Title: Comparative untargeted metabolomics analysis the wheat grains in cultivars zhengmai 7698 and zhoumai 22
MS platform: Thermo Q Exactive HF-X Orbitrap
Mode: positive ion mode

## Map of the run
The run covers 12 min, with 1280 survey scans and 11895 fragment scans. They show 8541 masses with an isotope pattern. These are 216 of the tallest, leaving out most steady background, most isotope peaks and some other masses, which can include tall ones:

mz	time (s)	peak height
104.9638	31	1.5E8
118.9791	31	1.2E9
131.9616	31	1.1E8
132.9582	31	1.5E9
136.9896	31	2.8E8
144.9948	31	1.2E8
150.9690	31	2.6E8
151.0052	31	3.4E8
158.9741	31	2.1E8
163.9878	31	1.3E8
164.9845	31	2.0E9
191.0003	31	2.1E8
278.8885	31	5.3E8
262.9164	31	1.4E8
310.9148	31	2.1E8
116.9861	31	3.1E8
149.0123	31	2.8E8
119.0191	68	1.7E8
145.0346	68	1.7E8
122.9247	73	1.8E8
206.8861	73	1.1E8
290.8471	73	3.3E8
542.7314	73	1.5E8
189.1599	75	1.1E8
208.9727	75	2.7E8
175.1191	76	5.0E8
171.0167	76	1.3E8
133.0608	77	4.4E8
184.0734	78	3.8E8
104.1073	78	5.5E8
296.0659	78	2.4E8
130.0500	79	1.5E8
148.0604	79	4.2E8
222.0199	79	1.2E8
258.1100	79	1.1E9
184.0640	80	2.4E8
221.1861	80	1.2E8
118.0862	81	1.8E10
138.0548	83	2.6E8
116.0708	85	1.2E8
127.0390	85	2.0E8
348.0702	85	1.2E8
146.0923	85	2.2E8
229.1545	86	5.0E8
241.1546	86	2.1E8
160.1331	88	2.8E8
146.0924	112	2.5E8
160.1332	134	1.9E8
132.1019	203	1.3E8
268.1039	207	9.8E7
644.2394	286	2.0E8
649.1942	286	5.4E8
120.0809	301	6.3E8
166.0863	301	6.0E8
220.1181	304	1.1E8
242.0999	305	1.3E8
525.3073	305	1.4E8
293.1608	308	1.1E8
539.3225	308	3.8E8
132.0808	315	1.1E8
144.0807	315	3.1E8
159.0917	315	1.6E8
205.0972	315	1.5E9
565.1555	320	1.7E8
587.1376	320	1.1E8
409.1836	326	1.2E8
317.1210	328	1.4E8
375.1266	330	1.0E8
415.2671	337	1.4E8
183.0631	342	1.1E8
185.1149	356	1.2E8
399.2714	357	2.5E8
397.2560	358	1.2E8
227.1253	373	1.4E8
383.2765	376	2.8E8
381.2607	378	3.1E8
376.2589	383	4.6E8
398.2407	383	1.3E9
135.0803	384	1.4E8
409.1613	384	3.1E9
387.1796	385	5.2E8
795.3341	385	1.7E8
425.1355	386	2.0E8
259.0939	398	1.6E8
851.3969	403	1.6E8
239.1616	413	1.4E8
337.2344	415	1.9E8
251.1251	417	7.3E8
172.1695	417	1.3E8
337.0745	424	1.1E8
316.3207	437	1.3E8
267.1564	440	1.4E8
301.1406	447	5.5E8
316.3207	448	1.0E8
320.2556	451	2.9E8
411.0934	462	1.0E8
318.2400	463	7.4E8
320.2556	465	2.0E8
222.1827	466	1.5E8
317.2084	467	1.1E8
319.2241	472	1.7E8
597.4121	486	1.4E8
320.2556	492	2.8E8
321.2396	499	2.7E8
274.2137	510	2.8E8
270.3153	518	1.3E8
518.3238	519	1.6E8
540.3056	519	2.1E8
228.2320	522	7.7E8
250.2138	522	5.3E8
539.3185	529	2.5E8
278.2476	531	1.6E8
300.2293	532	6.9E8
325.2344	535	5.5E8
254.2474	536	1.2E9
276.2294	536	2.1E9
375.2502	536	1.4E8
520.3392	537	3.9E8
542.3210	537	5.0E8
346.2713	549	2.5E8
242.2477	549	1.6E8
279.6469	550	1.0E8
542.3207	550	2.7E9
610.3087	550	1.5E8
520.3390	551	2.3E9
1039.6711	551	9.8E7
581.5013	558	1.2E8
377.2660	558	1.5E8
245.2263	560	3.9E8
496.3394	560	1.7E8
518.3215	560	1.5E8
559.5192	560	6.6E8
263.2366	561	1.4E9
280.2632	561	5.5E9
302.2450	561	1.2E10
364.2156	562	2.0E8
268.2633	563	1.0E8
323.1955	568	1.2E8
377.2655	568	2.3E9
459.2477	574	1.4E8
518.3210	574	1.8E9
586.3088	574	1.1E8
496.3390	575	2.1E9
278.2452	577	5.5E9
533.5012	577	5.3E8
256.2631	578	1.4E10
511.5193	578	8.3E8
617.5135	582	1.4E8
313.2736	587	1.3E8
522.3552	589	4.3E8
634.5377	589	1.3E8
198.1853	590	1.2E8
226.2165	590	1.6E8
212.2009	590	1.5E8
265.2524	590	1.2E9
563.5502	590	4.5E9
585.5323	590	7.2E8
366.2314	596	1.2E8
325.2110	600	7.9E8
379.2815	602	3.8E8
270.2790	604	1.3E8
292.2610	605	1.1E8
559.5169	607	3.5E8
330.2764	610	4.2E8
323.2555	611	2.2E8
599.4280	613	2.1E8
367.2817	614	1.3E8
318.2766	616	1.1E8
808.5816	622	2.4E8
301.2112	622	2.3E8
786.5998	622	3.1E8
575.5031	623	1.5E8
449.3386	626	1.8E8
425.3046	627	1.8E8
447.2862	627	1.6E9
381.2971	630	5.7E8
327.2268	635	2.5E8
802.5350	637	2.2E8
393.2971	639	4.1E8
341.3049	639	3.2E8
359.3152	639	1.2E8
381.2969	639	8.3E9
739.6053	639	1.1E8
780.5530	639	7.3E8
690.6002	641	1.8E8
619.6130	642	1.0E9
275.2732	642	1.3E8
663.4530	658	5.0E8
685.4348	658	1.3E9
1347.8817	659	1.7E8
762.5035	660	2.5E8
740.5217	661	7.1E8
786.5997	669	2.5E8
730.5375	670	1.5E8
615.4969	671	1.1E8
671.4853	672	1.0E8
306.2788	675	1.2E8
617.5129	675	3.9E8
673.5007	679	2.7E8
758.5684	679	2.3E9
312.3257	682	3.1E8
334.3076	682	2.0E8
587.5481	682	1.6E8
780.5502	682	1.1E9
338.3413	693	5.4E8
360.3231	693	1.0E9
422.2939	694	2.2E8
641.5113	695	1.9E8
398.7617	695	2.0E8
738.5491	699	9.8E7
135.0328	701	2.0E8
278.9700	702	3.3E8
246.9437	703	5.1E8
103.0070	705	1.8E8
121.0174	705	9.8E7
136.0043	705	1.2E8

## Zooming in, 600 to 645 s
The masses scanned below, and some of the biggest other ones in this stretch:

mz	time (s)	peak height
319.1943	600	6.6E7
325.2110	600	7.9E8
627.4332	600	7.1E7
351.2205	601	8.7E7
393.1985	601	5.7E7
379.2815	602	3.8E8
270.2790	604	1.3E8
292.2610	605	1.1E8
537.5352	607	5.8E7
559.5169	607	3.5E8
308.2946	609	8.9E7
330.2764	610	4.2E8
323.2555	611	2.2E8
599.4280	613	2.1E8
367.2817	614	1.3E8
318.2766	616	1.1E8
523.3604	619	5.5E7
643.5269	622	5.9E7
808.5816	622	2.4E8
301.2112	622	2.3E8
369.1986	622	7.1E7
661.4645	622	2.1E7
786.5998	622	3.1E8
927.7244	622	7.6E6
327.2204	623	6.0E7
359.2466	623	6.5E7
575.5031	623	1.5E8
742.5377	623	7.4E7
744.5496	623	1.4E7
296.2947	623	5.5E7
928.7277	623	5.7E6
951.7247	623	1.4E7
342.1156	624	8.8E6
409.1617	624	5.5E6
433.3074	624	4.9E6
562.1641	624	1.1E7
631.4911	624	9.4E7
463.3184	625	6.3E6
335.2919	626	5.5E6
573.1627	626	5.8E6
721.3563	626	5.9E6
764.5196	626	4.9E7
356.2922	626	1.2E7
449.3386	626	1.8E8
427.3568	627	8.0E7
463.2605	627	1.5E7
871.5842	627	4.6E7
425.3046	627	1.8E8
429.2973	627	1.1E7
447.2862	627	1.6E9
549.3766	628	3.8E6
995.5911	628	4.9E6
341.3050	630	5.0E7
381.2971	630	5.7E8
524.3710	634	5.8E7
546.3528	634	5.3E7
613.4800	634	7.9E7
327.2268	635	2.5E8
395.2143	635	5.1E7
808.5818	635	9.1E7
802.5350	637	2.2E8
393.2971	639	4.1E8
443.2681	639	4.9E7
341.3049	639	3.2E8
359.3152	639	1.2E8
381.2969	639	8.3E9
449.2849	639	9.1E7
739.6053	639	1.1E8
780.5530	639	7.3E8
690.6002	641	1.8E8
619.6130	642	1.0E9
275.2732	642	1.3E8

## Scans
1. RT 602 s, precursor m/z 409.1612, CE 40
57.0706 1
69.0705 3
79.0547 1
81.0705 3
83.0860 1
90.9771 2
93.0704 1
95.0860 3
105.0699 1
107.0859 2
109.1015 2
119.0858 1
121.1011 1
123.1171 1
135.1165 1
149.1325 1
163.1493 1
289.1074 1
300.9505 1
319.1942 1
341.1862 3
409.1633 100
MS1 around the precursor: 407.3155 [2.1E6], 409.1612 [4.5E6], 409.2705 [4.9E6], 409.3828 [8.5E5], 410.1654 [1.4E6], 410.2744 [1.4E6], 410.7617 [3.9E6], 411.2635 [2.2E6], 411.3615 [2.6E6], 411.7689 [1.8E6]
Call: By mass alone: 163.1493 C12H19+, 149.1325 C11H17+, 135.1165 C10H15+, 123.1171 C9H15+, 121.1011 C9H13+, 119.0858 C9H11+, 109.1015 C8H13+, 107.0859 C8H11+, 105.0699 C8H9+, 95.0860 C7H11+, 93.0704 C7H9+, 83.0860 C6H11+, 81.0705 C6H9+, 79.0547 C6H7+, 69.0705 C5H9+, 57.0706 C4H9+. The spectrum may be mixed.

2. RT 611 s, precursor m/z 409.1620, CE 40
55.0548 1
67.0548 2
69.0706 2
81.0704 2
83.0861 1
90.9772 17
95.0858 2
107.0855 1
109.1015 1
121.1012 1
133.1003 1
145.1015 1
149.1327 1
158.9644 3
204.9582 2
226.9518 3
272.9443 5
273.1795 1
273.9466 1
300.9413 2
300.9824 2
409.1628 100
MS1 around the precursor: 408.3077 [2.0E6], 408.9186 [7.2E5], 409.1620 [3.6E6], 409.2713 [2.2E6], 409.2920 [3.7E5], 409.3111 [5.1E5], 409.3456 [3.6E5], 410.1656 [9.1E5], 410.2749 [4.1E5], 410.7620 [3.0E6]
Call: By mass alone: 149.1327 C11H17+, 145.1015 C11H13+, 121.1012 C9H13+, 109.1015 C8H13+, 107.0855 C8H11+, 95.0858 C7H11+, 83.0861 C6H11+, 81.0704 C6H9+, 69.0706 C5H9+, 67.0548 C5H7+, 55.0548 C4H7+. The spectrum may be mixed.

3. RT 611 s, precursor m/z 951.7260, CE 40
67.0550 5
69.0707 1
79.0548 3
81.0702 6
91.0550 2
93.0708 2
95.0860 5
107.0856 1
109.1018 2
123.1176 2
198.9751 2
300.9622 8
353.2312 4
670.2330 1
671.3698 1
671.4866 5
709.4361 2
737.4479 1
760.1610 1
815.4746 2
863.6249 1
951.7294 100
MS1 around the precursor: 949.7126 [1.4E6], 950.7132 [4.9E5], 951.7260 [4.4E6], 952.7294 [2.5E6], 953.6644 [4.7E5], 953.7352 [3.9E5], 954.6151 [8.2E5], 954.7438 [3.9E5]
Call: Tentative composition C57H100NaO9+. Confidence 0.87.
Annotated peaks:
951.7294 precursor
353.2312 C18H34NaO5+
123.1176 C9H15+
109.1018 C8H13+
107.0856 C8H11+
95.0860 C7H11+
93.0708 C7H9+
91.0550 C7H7+
81.0702 C6H9+
79.0548 C6H7+
69.0707 C5H9+
67.0550 C5H7+

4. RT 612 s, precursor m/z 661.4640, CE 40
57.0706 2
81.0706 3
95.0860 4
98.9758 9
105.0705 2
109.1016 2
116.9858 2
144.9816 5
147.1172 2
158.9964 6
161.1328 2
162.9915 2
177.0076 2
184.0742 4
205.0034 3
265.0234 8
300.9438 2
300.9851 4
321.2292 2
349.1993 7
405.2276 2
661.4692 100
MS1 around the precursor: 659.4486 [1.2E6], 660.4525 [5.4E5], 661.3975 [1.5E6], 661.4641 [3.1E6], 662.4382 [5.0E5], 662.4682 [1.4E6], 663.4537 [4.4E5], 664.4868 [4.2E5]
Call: By mass alone: 161.1328 C12H17+, 147.1172 C11H15+, 109.1016 C8H13+, 105.0705 C8H9+, 95.0860 C7H11+, 81.0706 C6H9+, 57.0706 C4H9+.

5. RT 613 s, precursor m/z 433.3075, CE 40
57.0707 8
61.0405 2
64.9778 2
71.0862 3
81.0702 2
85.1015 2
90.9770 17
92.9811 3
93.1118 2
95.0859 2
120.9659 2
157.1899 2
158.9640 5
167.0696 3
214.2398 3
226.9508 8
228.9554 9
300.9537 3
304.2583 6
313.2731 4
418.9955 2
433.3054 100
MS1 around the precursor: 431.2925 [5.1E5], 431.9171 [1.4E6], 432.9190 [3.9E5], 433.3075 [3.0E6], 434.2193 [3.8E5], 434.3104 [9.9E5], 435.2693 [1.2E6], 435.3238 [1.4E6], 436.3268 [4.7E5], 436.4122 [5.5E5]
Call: By mass alone: 95.0859 C7H11+, 85.1015 C6H13+, 81.0702 C6H9+, 71.0862 C5H11+, 57.0707 C4H9+.

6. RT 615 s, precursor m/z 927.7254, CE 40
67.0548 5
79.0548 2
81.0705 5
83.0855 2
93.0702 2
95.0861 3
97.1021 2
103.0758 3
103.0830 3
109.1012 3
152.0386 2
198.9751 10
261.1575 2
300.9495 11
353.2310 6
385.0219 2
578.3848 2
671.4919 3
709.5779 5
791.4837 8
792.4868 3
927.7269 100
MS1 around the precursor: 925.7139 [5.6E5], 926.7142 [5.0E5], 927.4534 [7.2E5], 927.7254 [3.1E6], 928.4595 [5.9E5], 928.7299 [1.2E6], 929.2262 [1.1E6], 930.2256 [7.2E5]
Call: Tentative composition C55H100NaO9+. A better scan would help confirm this.

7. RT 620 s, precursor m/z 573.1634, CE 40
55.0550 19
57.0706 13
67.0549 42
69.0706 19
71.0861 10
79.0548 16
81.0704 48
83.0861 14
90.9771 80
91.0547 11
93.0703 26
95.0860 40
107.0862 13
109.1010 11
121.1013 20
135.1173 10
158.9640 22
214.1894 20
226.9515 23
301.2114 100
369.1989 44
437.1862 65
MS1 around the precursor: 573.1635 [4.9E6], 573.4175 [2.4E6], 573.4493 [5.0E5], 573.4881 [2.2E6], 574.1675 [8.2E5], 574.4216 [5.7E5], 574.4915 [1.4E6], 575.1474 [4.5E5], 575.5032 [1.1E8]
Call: By mass alone: 135.1173 C10H15+, 121.1013 C9H13+, 109.1010 C8H13+, 107.0862 C8H11+, 95.0860 C7H11+, 93.0703 C7H9+, 91.0547 C7H7+, 83.0861 C6H11+, 81.0704 C6H9+, 79.0548 C6H7+, 71.0861 C5H11+, 69.0706 C5H9+, 67.0549 C5H7+, 57.0706 C4H9+, 55.0550 C4H7+. The spectrum may be mixed.

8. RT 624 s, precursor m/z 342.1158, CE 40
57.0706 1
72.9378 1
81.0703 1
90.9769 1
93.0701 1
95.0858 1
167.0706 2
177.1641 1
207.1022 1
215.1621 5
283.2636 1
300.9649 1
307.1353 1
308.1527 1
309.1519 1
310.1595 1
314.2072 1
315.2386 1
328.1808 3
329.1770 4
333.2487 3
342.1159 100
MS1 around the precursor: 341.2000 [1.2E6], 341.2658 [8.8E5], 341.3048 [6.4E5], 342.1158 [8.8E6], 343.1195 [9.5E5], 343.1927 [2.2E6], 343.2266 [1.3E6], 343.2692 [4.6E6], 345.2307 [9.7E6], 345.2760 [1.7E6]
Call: By mass alone: 95.0858 C7H11+, 93.0701 C7H9+, 81.0703 C6H9+, 57.0706 C4H9+.

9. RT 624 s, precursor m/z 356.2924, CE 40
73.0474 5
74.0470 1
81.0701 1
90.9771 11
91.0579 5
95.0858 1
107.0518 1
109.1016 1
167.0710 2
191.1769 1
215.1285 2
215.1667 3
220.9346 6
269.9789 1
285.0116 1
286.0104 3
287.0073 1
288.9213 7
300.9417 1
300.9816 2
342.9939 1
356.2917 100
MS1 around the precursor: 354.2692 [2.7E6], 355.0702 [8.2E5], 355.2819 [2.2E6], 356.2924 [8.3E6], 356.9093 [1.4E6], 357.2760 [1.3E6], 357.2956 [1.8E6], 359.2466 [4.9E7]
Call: The ion is C22H39NNaO+. This ion alone may not settle the call.

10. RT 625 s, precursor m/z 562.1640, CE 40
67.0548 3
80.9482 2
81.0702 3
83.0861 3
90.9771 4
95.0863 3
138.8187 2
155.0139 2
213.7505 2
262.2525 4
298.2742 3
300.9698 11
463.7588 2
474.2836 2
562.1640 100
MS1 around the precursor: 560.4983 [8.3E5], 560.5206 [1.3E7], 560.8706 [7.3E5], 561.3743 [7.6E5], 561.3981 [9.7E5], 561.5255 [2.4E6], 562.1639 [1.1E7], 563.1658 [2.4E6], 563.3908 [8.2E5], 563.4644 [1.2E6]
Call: Formula candidates: C19H37N3O10PS2+ 0.15. By mass alone: 95.0863 C7H11+, 83.0861 C6H11+, 81.0702 C6H9+, 67.0548 C5H7+.

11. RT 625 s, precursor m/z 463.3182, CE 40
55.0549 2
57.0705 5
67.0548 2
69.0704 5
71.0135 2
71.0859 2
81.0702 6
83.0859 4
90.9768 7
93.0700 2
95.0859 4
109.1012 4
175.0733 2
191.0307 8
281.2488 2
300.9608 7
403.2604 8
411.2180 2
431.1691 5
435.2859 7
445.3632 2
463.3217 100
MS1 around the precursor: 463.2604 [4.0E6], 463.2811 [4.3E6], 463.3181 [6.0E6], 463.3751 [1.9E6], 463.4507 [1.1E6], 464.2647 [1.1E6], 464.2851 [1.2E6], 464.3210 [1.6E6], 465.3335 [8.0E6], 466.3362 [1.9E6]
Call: Tentative composition C29H44NaO3+. This ion alone may not settle the call. Confidence 0.72. The spectrum may be mixed.
Annotated peaks:
463.3217 precursor
435.2859 C27H40NaO3+ (C2H4 lost)
403.2604 C26H36NaO2+ (C3H8O lost)
281.2488 C18H33O2+ (C11H11NaO lost)
175.0733 C9H12NaO2+
109.1012 C8H13+
95.0859 C7H11+
93.0700 C7H9+
83.0859 C6H11+
81.0702 C6H9+
71.0859 C5H11+
71.0135 C3H3O2+
69.0704 C5H9+
67.0548 C5H7+
57.0705 C4H9+
55.0549 C4H7+

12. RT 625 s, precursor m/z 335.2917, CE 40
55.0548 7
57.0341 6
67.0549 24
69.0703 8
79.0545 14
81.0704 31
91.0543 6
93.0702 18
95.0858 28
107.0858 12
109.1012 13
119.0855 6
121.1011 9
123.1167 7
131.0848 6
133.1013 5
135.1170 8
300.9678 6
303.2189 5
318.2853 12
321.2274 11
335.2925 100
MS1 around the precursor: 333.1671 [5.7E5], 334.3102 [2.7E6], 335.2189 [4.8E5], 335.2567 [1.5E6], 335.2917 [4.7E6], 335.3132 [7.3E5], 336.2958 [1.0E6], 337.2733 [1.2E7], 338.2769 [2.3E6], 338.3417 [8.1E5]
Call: By mass alone: 135.1170 C10H15+, 133.1013 C10H13+, 123.1167 C9H15+, 121.1011 C9H13+, 119.0855 C9H11+, 109.1012 C8H13+, 107.0858 C8H11+, 95.0858 C7H11+, 93.0702 C7H9+, 91.0543 C7H7+, 81.0704 C6H9+, 79.0545 C6H7+, 69.0703 C5H9+, 67.0549 C5H7+, 57.0341 C3H5O+, 55.0548 C4H7+.

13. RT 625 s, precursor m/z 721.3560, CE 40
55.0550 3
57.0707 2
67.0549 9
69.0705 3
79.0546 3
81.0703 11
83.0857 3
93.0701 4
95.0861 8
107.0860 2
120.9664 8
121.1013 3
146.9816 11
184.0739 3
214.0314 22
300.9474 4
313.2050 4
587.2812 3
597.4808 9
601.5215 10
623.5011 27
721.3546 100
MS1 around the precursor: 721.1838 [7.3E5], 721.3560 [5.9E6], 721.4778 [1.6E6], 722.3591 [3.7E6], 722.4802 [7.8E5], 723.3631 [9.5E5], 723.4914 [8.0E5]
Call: C39H54NaO11+; most likely C39H54O11 as [M+Na]+. No structure assigned.

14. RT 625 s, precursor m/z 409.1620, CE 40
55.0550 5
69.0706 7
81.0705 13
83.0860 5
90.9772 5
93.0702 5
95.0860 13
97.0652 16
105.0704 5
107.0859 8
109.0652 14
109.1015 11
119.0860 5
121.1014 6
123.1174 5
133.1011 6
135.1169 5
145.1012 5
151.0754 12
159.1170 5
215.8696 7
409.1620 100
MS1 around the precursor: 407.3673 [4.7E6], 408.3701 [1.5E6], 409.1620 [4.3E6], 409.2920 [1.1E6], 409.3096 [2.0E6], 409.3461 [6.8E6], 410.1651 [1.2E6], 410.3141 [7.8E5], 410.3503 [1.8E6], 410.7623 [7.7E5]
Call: C22H26NaO6+; most likely C22H26O6 as [M+Na]+. No structure assigned. Confidence 0.77. The spectrum may be mixed.
Annotated peaks:
409.1620 precursor
159.1170 C12H15+
151.0754 C9H11O2+
145.1012 C11H13+
135.1169 C10H15+
133.1011 C10H13+
123.1174 C9H15+
121.1014 C9H13+
119.0860 C9H11+
109.1015 C8H13+
109.0652 C7H9O+
107.0859 C8H11+
105.0704 C8H9+
97.0652 C6H9O+
95.0860 C7H11+
93.0702 C7H9+
83.0860 C6H11+
81.0705 C6H9+
69.0706 C5H9+
55.0550 C4H7+
Possible structures for C22H26O6 [M+Na]+ (probability):
0.09 eudesmin, COc1ccc(C2OCC3C(c4ccc(OC)c(OC)c4)OCC23)cc1OC
0.04 Arctigenin methyl ether, COc1ccc(CC2COC(=O)C2Cc2ccc(OC)c(OC)c2)cc1OC
0.87 none of these

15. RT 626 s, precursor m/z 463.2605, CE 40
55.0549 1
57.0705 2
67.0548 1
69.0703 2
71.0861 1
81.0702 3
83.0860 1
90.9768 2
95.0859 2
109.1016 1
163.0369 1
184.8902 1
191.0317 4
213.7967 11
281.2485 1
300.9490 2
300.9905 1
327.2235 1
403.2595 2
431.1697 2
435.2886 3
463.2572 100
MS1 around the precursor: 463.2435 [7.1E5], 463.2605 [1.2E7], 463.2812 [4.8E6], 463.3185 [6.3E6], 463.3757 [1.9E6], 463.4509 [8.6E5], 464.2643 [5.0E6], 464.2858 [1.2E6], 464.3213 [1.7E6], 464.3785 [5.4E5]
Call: By mass alone: 109.1016 C8H13+, 95.0859 C7H11+, 83.0860 C6H11+, 81.0702 C6H9+, 71.0861 C5H11+, 69.0703 C5H9+, 67.0548 C5H7+, 57.0705 C4H9+, 55.0549 C4H7+. The spectrum may be mixed.

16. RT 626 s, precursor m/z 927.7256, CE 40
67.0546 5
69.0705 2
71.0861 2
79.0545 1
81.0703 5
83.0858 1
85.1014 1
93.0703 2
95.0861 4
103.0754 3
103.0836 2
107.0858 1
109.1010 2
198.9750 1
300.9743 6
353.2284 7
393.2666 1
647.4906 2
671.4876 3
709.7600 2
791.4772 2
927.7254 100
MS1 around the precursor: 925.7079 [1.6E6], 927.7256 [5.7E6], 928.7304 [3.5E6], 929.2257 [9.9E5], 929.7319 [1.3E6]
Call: C55H100NaO9+; most likely C55H100O9 as [M+Na]+. No structure assigned. Confidence 0.81.
Annotated peaks:
927.7254 precursor
671.4876 C39H68NaO7+
647.4906 C39H67O7+
353.2284 C27H29+
109.1010 C8H13+
107.0858 C8H11+
103.0754 C5H11O2+
95.0861 C7H11+
93.0703 C7H9+
85.1014 C6H13+
83.0858 C6H11+
81.0703 C6H9+
79.0545 C6H7+
71.0861 C5H11+
69.0705 C5H9+
67.0546 C5H7+

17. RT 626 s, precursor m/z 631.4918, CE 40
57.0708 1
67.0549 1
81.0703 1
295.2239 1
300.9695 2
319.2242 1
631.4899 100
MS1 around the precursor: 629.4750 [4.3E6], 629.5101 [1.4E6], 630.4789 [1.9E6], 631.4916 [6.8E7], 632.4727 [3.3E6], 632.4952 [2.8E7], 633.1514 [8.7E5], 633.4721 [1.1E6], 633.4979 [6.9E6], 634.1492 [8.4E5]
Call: The ion is C37H68NaO6+. Confidence 0.95.
Annotated peaks:
631.4899 precursor
319.2242 C18H32NaO3+
295.2239 C16H32NaO3+
81.0703 C6H9+
67.0549 C5H7+
57.0708 C4H9+

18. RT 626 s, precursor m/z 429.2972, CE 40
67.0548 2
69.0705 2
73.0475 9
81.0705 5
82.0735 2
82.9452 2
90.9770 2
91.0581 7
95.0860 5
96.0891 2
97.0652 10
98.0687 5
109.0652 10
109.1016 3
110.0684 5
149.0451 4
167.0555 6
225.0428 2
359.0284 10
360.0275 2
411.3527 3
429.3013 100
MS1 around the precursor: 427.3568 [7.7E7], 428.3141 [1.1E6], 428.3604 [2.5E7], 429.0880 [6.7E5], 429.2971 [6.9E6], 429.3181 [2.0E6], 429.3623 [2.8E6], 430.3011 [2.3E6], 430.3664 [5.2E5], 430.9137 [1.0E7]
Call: By mass alone: 109.1016 C8H13+, 109.0652 C7H9O+, 97.0652 C6H9O+, 95.0860 C7H11+, 81.0705 C6H9+, 69.0705 C5H9+, 67.0548 C5H7+.

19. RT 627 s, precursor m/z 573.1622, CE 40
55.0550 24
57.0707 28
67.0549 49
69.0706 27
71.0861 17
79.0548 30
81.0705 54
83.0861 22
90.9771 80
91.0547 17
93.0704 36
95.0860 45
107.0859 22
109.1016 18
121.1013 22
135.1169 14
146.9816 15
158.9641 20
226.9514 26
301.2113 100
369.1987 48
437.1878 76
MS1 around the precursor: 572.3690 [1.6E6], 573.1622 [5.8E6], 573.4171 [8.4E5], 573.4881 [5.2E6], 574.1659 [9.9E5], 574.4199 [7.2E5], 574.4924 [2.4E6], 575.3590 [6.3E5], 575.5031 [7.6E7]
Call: By mass alone: 135.1169 C10H15+, 121.1013 C9H13+, 109.1016 C8H13+, 107.0859 C8H11+, 95.0860 C7H11+, 93.0704 C7H9+, 91.0547 C7H7+, 83.0861 C6H11+, 81.0705 C6H9+, 79.0548 C6H7+, 71.0861 C5H11+, 69.0706 C5H9+, 67.0549 C5H7+, 57.0707 C4H9+, 55.0550 C4H7+. The spectrum may be mixed.

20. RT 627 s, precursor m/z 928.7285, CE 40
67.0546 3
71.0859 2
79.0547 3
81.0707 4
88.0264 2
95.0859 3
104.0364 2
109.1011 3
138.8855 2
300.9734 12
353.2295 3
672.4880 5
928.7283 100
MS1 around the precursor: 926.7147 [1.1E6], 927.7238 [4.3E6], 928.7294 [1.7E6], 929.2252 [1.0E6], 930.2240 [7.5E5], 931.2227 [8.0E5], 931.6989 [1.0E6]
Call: Tentative composition C55H100NaO9+. The selected precursor is its M+1 isotope peak.

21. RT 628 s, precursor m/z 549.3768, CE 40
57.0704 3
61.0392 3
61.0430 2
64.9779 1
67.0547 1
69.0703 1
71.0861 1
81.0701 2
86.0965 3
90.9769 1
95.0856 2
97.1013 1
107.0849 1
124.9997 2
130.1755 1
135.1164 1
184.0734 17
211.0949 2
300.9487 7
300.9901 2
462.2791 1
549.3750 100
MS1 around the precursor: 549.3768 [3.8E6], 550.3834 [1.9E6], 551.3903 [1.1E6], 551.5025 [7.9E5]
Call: By mass alone: 135.1164 C10H15+, 97.1013 C7H13+, 95.0856 C7H11+, 86.0965 C5H12N+, 81.0701 C6H9+, 71.0861 C5H11+, 69.0703 C5H9+, 67.0547 C5H7+, 57.0704 C4H9+.

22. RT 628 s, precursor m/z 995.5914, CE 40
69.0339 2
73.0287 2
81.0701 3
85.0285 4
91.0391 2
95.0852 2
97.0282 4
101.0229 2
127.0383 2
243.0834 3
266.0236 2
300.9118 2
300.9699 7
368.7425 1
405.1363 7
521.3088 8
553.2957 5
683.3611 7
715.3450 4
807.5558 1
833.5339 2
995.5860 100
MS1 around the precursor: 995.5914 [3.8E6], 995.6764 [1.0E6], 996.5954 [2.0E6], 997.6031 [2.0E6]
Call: By mass alone: 101.0229 C4H5O3+, 95.0852 C7H11+, 91.0391 C3H7O3+, 85.0285 C4H5O2+, 81.0701 C6H9+, 73.0287 C3H5O2+, 69.0339 C4H5O+.

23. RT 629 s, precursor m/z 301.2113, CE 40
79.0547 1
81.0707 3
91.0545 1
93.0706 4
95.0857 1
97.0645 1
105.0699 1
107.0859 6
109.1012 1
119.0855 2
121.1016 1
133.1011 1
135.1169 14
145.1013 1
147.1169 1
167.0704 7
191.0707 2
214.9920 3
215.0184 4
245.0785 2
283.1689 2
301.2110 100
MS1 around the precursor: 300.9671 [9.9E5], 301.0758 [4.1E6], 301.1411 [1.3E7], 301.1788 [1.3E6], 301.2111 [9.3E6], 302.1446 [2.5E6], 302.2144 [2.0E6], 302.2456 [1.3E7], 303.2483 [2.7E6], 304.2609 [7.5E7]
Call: By mass alone: 135.1169 C10H15+, 121.1016 C9H13+, 109.1012 C8H13+, 107.0859 C8H11+, 95.0857 C7H11+, 93.0706 C7H9+, 91.0545 C7H7+, 81.0707 C6H9+, 79.0547 C6H7+. The spectrum may be mixed.

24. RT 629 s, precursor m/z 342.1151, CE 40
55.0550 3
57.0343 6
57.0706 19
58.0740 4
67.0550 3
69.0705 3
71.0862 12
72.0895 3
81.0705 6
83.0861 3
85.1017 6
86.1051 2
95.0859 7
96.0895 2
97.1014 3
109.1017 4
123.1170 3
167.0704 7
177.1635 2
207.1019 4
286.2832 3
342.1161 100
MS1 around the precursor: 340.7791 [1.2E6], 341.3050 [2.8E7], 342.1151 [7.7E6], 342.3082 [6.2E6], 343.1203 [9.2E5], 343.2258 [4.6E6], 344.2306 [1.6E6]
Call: Formula candidates: C13H21NNaO8+ 0.26; C19H20NO3S+ 0.08. By mass alone: 123.1170 C9H15+, 109.1017 C8H13+, 97.1014 C7H13+, 95.0859 C7H11+, 85.1017 C6H13+, 83.0861 C6H11+, 81.0705 C6H9+, 71.0862 C5H11+, 69.0705 C5H9+, 67.0550 C5H7+, 57.0706 C4H9+, 57.0343 C3H5O+, 55.0550 C4H7+.

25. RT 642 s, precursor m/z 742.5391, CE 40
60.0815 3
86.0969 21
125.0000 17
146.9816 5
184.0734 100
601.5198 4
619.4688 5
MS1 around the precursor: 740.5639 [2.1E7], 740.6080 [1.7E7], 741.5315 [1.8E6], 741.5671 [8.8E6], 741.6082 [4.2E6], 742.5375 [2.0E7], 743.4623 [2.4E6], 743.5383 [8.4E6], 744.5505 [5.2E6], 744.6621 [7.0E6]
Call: Lipid PE 36:3 (C41H76NO8P, [M+H]+); chains and positions are not fixed. Confidence 0.97.
Annotated peaks:
619.4688 C34H68O7P+ (C7H9NO lost)
184.0734 C5H15NO4P+
125.0000 C2H6O4P+
86.0969 C5H12N+

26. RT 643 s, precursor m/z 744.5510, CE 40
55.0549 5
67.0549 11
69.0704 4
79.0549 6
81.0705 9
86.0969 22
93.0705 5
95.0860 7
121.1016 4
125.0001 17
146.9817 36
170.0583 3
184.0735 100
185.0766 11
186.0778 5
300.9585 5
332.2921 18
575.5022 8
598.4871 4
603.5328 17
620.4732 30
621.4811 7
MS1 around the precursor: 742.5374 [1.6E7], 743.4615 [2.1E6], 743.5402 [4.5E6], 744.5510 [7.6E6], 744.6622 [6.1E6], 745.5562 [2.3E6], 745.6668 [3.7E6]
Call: The ion is C41H79NO8P+. Confidence 0.99.
Annotated peaks:
598.4871 C38H64NO4+
575.5022 C37H67O4+ (C4H12NO4P lost)
184.0735 C5H15NO4P+
125.0001 C2H6O4P+
95.0860 C7H11+
93.0705 C7H9+
86.0969 C5H12N+
81.0705 C6H9+
79.0549 C6H7+
69.0704 C5H9+
67.0549 C5H7+
55.0549 C4H7+

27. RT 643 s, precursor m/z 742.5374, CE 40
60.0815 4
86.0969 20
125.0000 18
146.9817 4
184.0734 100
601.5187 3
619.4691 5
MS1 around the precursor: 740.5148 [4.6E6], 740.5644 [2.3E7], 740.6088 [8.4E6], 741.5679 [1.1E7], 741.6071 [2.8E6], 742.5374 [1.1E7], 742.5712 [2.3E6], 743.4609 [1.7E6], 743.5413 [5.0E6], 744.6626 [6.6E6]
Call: Lipid PE 36:3 (C41H76NO8P, [M+H]+); chains and positions are not fixed. Confidence 0.97.
Annotated peaks:
619.4691 C34H68O7P+ (C7H9NO lost)
184.0734 C5H15NO4P+
125.0000 C2H6O4P+
86.0969 C5H12N+

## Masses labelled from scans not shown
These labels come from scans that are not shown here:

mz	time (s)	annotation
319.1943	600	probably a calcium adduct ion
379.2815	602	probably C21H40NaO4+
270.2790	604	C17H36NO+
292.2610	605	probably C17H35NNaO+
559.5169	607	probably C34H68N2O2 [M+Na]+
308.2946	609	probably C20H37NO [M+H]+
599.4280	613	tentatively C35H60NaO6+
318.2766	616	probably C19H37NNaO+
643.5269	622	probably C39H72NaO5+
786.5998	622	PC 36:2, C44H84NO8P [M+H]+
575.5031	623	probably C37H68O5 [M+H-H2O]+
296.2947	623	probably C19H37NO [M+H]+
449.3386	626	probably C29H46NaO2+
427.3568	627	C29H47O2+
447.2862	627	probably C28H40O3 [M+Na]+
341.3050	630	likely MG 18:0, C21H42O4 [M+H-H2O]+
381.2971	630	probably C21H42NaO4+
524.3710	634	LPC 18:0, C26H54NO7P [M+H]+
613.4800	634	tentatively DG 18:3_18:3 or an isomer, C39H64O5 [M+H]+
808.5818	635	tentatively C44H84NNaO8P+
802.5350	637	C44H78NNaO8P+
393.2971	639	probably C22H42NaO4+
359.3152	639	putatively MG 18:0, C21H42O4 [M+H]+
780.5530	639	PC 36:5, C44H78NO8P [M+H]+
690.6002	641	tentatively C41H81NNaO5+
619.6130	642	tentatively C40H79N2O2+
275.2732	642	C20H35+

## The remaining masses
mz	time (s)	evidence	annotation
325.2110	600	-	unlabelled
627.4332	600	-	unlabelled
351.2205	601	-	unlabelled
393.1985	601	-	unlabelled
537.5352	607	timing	probably [M+H]+ of the molecule that gives 559.5169 (C34H68N2O2)
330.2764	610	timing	probably [M+Na]+ of the molecule that gives 308.2946 (C20H37NO)
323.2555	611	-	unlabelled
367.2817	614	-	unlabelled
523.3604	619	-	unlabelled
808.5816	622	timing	probably [M+Na]+ of the molecule that gives 786.5998 (PC 36:2)
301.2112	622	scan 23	unlabelled
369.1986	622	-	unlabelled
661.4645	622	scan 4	unlabelled
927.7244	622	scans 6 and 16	probably C55H100O9 [M+Na]+
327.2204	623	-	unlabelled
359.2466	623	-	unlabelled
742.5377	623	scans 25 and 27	PE 36:3, C41H76NO8P [M+H]+
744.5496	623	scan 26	C41H79NO8P+
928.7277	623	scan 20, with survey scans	probably an isotope peak of 927.7244
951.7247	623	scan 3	tentatively C57H100NaO9+
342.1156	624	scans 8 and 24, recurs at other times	unlabelled (perhaps background, or a peak's tail)
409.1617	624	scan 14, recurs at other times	probably C22H26O6 [M+Na]+ (the spectrum may be mixed) (perhaps background, or a peak's tail)
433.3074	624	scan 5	unlabelled
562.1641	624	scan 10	unlabelled
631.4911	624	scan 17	C37H68NaO6+
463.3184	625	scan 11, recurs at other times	tentatively C29H44NaO3+ (the spectrum may be mixed) (perhaps background, or a peak's tail)
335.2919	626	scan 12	unlabelled
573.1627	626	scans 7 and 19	unlabelled
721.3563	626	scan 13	probably C39H54O11 [M+Na]+
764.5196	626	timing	probably [M+Na]+ of the molecule that gives 742.5377 (PE 36:3)
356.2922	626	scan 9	probably C22H39NNaO+
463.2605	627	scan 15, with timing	probably [M+K]+ of the molecule that gives 447.2862 (C28H40O3)
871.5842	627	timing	probably [2M+Na]+ of the molecule that gives 447.2862 (C28H40O3)
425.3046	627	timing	probably [M+H]+ of the molecule that gives 447.2862 (C28H40O3)
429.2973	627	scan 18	unlabelled
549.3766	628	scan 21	unlabelled
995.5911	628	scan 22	unlabelled
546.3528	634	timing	probably [M+Na]+ of the molecule that gives 524.3710 (LPC 18:0)
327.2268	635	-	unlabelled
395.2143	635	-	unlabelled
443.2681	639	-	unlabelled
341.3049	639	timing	probably [M+H-H2O]+ of the molecule that gives 359.3152 (putatively MG 18:0)
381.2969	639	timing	probably [M+Na]+ of the molecule that gives 359.3152 (putatively MG 18:0)
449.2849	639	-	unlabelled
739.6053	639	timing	probably [2M+Na]+ of the molecule that gives 359.3152 (putatively MG 18:0)

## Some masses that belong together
- At 607 s, 2 masses probably come from one molecule, C34H68N2O2: 559.5169 [M+Na]+ and 537.5352 [M+H]+.
- At 609 s, 2 masses probably come from one molecule, C20H37NO: 308.2946 [M+H]+ and 330.2764 [M+Na]+.
- At 622 s, 2 masses probably come from one molecule, PC 36:2 (C44H84NO8P): 786.5998 [M+H]+ and 808.5816 [M+Na]+.
- At 623 s, 2 masses probably come from one molecule, PE 36:3 (C41H76NO8P): 742.5377 [M+H]+ and 764.5196 [M+Na]+.
- At 627 s, 4 masses probably come from one molecule, C28H40O3: 447.2862 [M+Na]+, 425.3046 [M+H]+, 463.2605 [M+K]+ and 871.5842 [2M+Na]+.
- At 634 s, 2 masses probably come from one molecule, LPC 18:0 (C26H54NO7P): 524.3710 [M+H]+ and 546.3528 [M+Na]+.
- At 639 s, 4 masses probably come from one molecule, putatively MG 18:0 (C21H42O4): 359.3152 [M+H]+, 381.2969 [M+Na]+, 341.3049 [M+H-H2O]+ and 739.6053 [2M+Na]+.